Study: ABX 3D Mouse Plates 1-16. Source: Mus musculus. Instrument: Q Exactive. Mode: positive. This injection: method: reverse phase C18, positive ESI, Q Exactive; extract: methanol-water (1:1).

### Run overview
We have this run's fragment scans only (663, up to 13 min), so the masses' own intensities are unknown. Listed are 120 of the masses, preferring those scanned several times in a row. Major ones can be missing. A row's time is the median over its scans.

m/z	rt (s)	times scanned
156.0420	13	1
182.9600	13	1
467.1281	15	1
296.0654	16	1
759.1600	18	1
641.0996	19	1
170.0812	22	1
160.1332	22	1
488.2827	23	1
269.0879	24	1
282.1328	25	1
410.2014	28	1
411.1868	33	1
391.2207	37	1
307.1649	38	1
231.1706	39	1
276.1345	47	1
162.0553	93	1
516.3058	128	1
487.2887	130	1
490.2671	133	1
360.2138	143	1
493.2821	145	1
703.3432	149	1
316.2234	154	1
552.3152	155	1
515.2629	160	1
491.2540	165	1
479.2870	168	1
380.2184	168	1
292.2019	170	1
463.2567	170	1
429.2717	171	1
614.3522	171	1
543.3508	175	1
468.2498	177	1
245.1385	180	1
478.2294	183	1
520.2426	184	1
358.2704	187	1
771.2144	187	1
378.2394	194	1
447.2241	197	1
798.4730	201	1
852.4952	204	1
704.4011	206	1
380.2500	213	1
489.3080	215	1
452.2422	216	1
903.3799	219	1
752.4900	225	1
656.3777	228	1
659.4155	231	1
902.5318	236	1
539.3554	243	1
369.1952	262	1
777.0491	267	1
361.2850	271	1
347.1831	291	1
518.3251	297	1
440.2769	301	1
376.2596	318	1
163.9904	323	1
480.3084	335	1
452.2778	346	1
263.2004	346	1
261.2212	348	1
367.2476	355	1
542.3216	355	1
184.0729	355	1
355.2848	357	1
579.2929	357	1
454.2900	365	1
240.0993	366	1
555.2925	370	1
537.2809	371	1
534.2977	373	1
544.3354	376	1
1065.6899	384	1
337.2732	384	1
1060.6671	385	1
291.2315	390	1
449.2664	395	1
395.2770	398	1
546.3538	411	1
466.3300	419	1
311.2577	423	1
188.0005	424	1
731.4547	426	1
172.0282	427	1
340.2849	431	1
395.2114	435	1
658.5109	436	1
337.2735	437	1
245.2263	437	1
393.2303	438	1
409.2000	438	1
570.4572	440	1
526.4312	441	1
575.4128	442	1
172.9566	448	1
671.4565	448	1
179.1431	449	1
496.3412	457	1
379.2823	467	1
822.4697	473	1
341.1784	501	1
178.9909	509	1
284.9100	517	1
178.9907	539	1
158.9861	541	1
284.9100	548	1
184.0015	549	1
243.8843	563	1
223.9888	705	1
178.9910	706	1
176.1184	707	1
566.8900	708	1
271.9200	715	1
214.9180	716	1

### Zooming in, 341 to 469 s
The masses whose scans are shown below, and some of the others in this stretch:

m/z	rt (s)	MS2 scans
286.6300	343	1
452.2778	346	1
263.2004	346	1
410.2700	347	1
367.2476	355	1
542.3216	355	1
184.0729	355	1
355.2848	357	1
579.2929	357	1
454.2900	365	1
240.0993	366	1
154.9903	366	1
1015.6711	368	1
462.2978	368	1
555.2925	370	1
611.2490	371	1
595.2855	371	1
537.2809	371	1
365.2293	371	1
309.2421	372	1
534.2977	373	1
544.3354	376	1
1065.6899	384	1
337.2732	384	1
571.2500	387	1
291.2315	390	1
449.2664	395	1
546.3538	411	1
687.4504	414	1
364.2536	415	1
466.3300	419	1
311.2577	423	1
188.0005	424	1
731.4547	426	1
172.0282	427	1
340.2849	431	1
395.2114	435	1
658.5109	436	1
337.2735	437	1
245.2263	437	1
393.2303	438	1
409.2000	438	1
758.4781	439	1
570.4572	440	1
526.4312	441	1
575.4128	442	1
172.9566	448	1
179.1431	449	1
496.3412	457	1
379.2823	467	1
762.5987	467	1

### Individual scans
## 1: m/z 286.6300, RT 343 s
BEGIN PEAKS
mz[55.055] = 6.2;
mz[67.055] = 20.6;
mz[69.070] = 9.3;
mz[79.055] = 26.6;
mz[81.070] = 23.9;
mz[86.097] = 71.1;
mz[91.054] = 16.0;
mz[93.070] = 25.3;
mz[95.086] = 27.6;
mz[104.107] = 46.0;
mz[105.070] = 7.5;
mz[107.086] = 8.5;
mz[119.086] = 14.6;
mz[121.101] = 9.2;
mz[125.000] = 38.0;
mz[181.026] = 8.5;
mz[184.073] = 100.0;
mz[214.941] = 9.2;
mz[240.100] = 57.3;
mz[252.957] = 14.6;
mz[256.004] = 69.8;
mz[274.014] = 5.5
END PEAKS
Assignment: Fragments with one fitting formula: 86.097 C5H12N+, 81.070 C6H9+, 79.055 C6H7+, 69.070 C5H9+, 67.055 C5H7+, 55.055 C4H7+. Formula: undetermined. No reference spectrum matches.

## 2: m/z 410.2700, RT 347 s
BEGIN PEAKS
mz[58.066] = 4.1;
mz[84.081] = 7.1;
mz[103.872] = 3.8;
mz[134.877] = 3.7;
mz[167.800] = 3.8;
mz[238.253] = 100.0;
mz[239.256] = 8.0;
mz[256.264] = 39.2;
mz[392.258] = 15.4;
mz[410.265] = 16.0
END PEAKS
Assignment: Formula only (level 4): C26H35NO3, [M+H]+.
Peak assignments:
- 58.066 C3H8N+
- 84.081 C5H10N+
- 392.258 C26H34NO2+ (loss of H2O)

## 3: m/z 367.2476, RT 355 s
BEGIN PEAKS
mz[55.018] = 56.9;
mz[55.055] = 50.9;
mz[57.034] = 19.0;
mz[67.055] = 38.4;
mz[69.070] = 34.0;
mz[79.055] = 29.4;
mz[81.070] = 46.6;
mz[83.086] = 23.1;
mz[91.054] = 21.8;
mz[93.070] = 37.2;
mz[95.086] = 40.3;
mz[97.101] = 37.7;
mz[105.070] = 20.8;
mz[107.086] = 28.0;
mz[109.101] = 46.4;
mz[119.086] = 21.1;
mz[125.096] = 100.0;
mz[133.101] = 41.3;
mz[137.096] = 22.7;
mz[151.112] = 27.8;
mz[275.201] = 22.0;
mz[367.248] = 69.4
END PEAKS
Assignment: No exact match. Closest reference: 10-Gingerol, CCCCCCCCCC(O)CC(=O)CCc1ccc(O)c(OC)c1 ([M+H]+ 351.2530), shifted by +15.9949 (+O). So [M+H]+ of C21H34O5. The formula is firmer than the structure.
Peak assignments:
- 55.018 C3H3O+
- 55.055 C4H7+
- 57.034 C3H5O+
- 67.055 C5H7+
- 69.070 C5H9+
- 79.055 C6H7+
- 81.070 C6H9+
- 83.086 C6H11+
- 91.054 C7H7+
- 93.070 C7H9+
- 95.086 C7H11+
- 97.101 C7H13+
- 105.070 C8H9+
- 107.086 C8H11+
- 109.101 C8H13+
- 119.086 C9H11+
- 125.096 C8H13O+
- 133.101 C10H13+
- 137.096 C9H13O+
- 151.112 C10H15O+
- 367.248 C21H35O5+ precursor

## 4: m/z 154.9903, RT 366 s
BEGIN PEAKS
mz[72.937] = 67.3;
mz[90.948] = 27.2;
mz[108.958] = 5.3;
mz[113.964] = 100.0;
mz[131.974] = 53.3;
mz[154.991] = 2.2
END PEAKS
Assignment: Reads as inorganic or metal-containing ion.

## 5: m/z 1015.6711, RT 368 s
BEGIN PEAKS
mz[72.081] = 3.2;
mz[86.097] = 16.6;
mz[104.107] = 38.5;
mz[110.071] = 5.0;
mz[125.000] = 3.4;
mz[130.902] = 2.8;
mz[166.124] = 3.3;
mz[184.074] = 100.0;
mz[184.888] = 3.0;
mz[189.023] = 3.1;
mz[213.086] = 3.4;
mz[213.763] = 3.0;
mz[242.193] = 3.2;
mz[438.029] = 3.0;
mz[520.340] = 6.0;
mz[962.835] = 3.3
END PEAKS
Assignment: A weak lead: LPC 17:1 or its isomer PC O-17:1, C25H50NO7P, [2M+H]+. This ion alone may not settle the call.
Peak assignments:
- 86.097 C5H12N+
- 104.107 C5H14NO+
- 184.074 C5H15NO4P+

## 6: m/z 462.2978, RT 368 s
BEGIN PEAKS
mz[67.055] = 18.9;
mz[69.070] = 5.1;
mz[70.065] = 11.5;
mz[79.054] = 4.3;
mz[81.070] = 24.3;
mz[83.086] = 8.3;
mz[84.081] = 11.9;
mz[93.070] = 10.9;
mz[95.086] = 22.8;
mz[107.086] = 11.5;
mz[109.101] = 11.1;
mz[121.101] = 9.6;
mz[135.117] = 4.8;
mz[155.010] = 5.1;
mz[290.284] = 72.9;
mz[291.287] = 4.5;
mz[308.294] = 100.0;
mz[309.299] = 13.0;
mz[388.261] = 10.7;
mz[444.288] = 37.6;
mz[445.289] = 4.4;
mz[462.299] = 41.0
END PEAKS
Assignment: Probably LPE O-18:3, C23H44NO6P, as [M+H]+.
Peak assignments:
- 67.055 C5H7+
- 69.070 C5H9+
- 70.065 C4H8N+
- 79.054 C6H7+
- 81.070 C6H9+
- 83.086 C6H11+
- 84.081 C5H10N+
- 93.070 C7H9+
- 95.086 C7H11+
- 107.086 C8H11+
- 109.101 C8H13+
- 121.101 C9H13+
- 135.117 C10H15+
- 155.010 C3H8O5P+
- 290.284 C20H36N+
- 308.294 C20H38NO+
- 388.261 C20H39NO4P+ (loss of C3H6O2)
- 444.288 C23H43NO5P+ (loss of H2O)
- 462.299 C23H45NO6P+ precursor

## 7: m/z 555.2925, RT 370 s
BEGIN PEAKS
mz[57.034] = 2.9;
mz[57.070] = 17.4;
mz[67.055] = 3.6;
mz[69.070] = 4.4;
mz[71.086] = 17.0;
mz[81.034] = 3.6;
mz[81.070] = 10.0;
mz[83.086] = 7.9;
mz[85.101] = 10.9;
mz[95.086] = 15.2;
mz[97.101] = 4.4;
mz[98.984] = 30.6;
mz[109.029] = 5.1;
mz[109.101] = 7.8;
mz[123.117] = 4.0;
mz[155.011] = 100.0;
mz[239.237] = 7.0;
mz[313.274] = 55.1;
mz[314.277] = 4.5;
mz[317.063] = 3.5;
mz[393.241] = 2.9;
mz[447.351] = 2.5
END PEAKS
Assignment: Probably LPI 16:0, C25H49O12P, as [M+H-H2O]+.
Peak assignments:
- 57.070 C4H9+
- 69.070 C5H9+
- 71.086 C5H11+
- 81.070 C6H9+
- 83.086 C6H11+
- 85.101 C6H13+
- 95.086 C7H11+
- 97.101 C7H13+
- 98.984 H4O4P+
- 109.029 C6H5O2+
- 109.101 C8H13+
- 123.117 C9H15+
- 155.011 C3H8O5P+
- 239.237 C16H31O+
- 313.274 C19H37O3+

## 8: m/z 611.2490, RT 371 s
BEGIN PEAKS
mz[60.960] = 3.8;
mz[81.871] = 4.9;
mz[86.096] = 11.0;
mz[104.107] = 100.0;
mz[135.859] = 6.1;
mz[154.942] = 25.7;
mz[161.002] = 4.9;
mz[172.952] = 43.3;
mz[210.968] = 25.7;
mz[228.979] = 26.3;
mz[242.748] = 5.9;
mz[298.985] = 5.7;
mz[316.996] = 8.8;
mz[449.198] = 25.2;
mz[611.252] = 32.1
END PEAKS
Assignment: Losses from the precursor: C6H10O5 to 449.198. Fragments with one fitting formula: 104.107 C5H14NO+, 86.096 C5H12N+. Formula: undetermined. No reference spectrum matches.

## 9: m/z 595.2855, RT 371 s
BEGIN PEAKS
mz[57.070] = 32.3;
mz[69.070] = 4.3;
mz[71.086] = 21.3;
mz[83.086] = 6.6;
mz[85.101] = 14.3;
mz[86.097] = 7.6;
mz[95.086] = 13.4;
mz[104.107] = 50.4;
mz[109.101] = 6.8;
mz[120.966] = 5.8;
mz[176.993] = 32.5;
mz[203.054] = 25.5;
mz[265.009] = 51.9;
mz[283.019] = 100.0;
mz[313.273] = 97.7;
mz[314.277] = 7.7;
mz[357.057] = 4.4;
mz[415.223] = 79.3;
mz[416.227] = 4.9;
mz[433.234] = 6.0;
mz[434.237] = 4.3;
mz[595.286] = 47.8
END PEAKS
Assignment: Probably LPI 16:0, C25H49O12P, as [M+Na]+.
Peak assignments:
- 57.070 C4H9+
- 69.070 C5H9+
- 71.086 C5H11+
- 83.086 C6H11+
- 85.101 C6H13+
- 95.086 C7H11+
- 109.101 C8H13+
- 176.993 C3H7NaO5P+
- 203.054 C6H12NaO6+
- 265.009 C6H11NaO8P+
- 283.019 C6H13NaO9P+
- 313.273 C19H37O3+
- 357.057 C9H19NaO11P+
- 415.223 C19H37NaO6P+
- 433.234 C19H39NaO7P+
- 595.286 C25H49NaO12P+ precursor

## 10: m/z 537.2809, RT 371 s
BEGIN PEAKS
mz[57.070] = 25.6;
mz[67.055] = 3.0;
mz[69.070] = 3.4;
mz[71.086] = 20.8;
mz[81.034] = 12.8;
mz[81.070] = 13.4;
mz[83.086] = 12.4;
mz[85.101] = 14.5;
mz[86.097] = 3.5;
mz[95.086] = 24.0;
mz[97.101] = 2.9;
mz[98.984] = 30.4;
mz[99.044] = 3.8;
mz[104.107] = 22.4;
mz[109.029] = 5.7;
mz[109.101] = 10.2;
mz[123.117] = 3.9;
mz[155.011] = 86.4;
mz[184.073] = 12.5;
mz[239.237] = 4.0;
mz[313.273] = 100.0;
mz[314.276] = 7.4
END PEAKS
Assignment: Elutes with scan 7, and the two masses fit one molecule, C25H49O12P, as [M+H-H2O]+ there and [M+H-2H2O]+ here. So this ion is probably C25H46O10P+.
Peak assignments:
- 57.070 C4H9+
- 71.086 C5H11+
- 81.034 C5H5O+
- 81.070 C6H9+
- 83.086 C6H11+
- 85.101 C6H13+
- 95.086 C7H11+
- 98.984 H4O4P+
- 109.029 C6H5O2+
- 109.101 C8H13+
- 155.011 C3H8O5P+
- 313.273 C19H37O3+

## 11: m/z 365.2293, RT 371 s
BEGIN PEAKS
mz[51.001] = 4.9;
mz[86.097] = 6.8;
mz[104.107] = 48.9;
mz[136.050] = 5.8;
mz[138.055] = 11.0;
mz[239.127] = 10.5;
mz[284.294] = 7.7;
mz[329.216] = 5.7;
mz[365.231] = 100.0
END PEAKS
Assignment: Fragments with one fitting formula: 138.055 C7H8NO2+, 104.107 C5H14NO+, 86.097 C5H12N+. Formula: undetermined. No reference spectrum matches.

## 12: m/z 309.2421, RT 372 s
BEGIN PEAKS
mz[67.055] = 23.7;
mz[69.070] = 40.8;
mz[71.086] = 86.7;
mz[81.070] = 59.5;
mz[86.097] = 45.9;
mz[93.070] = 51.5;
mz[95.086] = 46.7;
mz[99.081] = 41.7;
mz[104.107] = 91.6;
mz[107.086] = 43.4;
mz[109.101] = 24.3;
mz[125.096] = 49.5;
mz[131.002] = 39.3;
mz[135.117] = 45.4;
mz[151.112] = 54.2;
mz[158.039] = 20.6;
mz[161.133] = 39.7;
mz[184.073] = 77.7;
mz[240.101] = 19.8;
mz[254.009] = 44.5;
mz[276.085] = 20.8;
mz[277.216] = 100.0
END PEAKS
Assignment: Losses from the precursor: CH4O to 277.216. Fragments with one fitting formula: 161.133 C12H17+, 151.112 C10H15O+, 135.117 C10H15+, 125.096 C8H13O+, 109.101 C8H13+, 107.086 C8H11+, 104.107 C5H14NO+, 99.081 C6H11O+, 95.086 C7H11+, 93.070 C7H9+, 86.097 C5H12N+, 81.070 C6H9+, 71.086 C5H11+, 69.070 C5H9+, 67.055 C5H7+. Formula: undetermined. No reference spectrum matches.

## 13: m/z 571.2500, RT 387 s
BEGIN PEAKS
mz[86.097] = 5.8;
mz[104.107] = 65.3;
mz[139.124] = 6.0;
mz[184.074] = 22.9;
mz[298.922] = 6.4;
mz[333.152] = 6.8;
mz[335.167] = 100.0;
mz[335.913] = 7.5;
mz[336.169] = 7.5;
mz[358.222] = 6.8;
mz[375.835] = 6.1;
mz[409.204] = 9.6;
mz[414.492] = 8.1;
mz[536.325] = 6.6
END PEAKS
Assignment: Fragments with one fitting formula: 139.124 C8H15N2+, 104.107 C5H14NO+, 86.097 C5H12N+. Formula: undetermined. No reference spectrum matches.

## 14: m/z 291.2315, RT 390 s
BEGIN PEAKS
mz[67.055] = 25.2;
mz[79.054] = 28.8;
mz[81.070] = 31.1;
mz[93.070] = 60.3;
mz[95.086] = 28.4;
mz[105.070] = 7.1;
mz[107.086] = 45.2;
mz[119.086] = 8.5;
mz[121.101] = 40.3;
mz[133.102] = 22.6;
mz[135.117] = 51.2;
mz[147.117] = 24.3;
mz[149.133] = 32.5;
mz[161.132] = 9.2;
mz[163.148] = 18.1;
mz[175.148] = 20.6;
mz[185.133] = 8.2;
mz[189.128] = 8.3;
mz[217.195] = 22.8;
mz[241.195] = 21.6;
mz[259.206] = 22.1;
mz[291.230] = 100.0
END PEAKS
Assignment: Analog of FA 18:4 ethyl ester; mass difference -14.0157, -CH2. Ion C19H31O2+, neutral C19H30O2. Suggests one CH2 fewer (demethylated form or lower homolog). The link is tentative.
Peak assignments:
- 67.055 C5H7+
- 79.054 C6H7+
- 81.070 C6H9+
- 93.070 C7H9+
- 95.086 C7H11+
- 105.070 C8H9+
- 107.086 C8H11+
- 119.086 C9H11+
- 121.101 C9H13+
- 133.102 C10H13+
- 135.117 C10H15+
- 147.117 C11H15+
- 149.133 C11H17+
- 161.132 C12H17+
- 163.148 C12H19+
- 175.148 C13H19+
- 217.195 C16H25+ (loss of C3H6O2)
- 241.195 C18H25+
- 259.206 C18H27O+ (loss of CH4O)
- 291.230 C19H31O2+ precursor

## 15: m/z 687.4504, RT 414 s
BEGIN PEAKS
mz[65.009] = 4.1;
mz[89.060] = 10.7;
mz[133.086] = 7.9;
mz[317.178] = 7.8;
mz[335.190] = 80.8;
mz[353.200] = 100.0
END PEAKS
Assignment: Ranked ion formulas (unconfirmed): C37H67O9S+, score 0.69. If right, neutral C37H66O9S, [M+H]+. Under C37H67O9S+: assigned product ions: 353.200 C16H33O6S+, 335.190 C16H31O5S+, 317.178 C16H29O4S+. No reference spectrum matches.

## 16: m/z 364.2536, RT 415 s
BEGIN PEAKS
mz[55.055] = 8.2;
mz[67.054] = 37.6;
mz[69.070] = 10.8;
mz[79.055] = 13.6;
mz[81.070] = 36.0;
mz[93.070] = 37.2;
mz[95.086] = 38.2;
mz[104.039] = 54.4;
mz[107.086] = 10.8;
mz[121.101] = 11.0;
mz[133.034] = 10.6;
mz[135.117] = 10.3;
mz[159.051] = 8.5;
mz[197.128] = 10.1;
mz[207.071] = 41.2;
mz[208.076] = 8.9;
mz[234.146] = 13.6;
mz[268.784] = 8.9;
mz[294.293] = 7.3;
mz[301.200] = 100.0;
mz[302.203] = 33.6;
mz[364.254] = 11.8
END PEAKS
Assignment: Fragments with one fitting formula: 135.117 C10H15+, 121.101 C9H13+, 107.086 C8H11+, 95.086 C7H11+, 93.070 C7H9+, 81.070 C6H9+, 79.055 C6H7+, 69.070 C5H9+, 67.054 C5H7+, 55.055 C4H7+. Formula: undetermined. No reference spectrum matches.

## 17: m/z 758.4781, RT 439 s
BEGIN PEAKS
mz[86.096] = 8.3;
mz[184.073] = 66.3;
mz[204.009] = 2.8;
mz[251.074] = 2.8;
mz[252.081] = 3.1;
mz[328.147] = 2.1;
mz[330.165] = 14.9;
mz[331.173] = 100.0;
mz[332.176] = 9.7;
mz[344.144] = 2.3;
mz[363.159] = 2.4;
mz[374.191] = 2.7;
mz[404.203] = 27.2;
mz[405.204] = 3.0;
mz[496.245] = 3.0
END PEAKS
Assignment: Precursor ion composition C43H69NO8P+; no structure assigned.
Peak assignments:
- 86.096 C5H12N+
- 184.073 C5H15NO4P+
- 404.203 C29H26NO+

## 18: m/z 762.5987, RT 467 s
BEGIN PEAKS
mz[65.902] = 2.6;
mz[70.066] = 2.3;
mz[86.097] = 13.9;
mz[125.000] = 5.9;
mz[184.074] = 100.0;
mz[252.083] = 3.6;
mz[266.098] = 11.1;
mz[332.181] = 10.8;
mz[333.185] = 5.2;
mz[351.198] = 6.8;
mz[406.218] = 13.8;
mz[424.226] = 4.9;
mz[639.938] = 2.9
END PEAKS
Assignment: PC 34:0, C42H84NO8P, [M+H]+; phosphatidylcholine by its class-specific fragments.
Peak assignments:
- 86.097 C5H12N+
- 125.000 C2H6O4P+
- 184.074 C5H15NO4P+

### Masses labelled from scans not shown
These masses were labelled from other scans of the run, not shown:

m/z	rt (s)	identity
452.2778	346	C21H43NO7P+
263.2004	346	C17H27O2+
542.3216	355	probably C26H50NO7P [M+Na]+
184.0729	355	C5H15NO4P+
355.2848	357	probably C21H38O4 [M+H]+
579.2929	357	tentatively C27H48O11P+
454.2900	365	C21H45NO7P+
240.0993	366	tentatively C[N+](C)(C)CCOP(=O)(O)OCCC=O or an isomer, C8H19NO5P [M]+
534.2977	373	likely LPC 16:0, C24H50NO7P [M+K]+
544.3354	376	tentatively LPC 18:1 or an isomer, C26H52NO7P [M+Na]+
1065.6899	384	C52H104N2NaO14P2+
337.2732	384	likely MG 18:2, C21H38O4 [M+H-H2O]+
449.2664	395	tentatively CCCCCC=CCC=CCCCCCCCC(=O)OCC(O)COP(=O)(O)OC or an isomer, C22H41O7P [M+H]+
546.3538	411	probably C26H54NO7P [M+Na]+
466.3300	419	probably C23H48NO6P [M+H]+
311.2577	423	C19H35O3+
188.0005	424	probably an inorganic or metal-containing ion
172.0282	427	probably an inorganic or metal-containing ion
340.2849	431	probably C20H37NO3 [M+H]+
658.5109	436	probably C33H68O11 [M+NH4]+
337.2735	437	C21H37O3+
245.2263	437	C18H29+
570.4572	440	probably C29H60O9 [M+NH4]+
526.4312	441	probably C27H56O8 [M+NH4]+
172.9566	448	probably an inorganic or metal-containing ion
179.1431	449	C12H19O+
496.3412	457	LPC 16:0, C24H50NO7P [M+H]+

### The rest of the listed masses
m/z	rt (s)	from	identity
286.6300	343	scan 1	unassigned
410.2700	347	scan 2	probably C26H35NO3 [M+H]+
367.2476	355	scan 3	probably C21H34O5 [M+H]+
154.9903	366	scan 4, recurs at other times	probably an inorganic or metal-containing ion (perhaps background, or a peak's tail)
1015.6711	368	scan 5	tentatively LPC 17:1 or its isomer PC O-17:1, C25H50NO7P [2M+H]+
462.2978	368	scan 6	likely LPE O-18:3, C23H44NO6P [M+H]+
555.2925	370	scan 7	likely LPI 16:0, C25H49O12P [M+H-H2O]+
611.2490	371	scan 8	unassigned
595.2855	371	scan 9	likely LPI 16:0, C25H49O12P [M+Na]+
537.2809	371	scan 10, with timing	probably [M+H-2H2O]+ of the molecule that gives 555.2925 (likely LPI 16:0)
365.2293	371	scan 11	unassigned
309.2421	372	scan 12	unassigned
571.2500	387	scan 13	unassigned
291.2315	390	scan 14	C19H31O2+
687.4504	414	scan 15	unassigned
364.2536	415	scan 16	unassigned
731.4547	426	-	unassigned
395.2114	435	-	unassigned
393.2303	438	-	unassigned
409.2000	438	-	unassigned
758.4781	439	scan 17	C43H69NO8P+
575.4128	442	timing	probably [M+Na]+ of the molecule that gives 570.4572 (C29H60O9)
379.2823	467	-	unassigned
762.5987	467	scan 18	PC 34:0, C42H84NO8P [M+H]+

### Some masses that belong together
- At 370 s, 2 masses probably come from one molecule, likely LPI 16:0 (C25H49O12P): 555.2925 [M+H-H2O]+ and 537.2809 [M+H-2H2O]+.
- At 440 s, 2 masses probably come from one molecule, C29H60O9: 570.4572 [M+NH4]+ and 575.4128 [M+Na]+.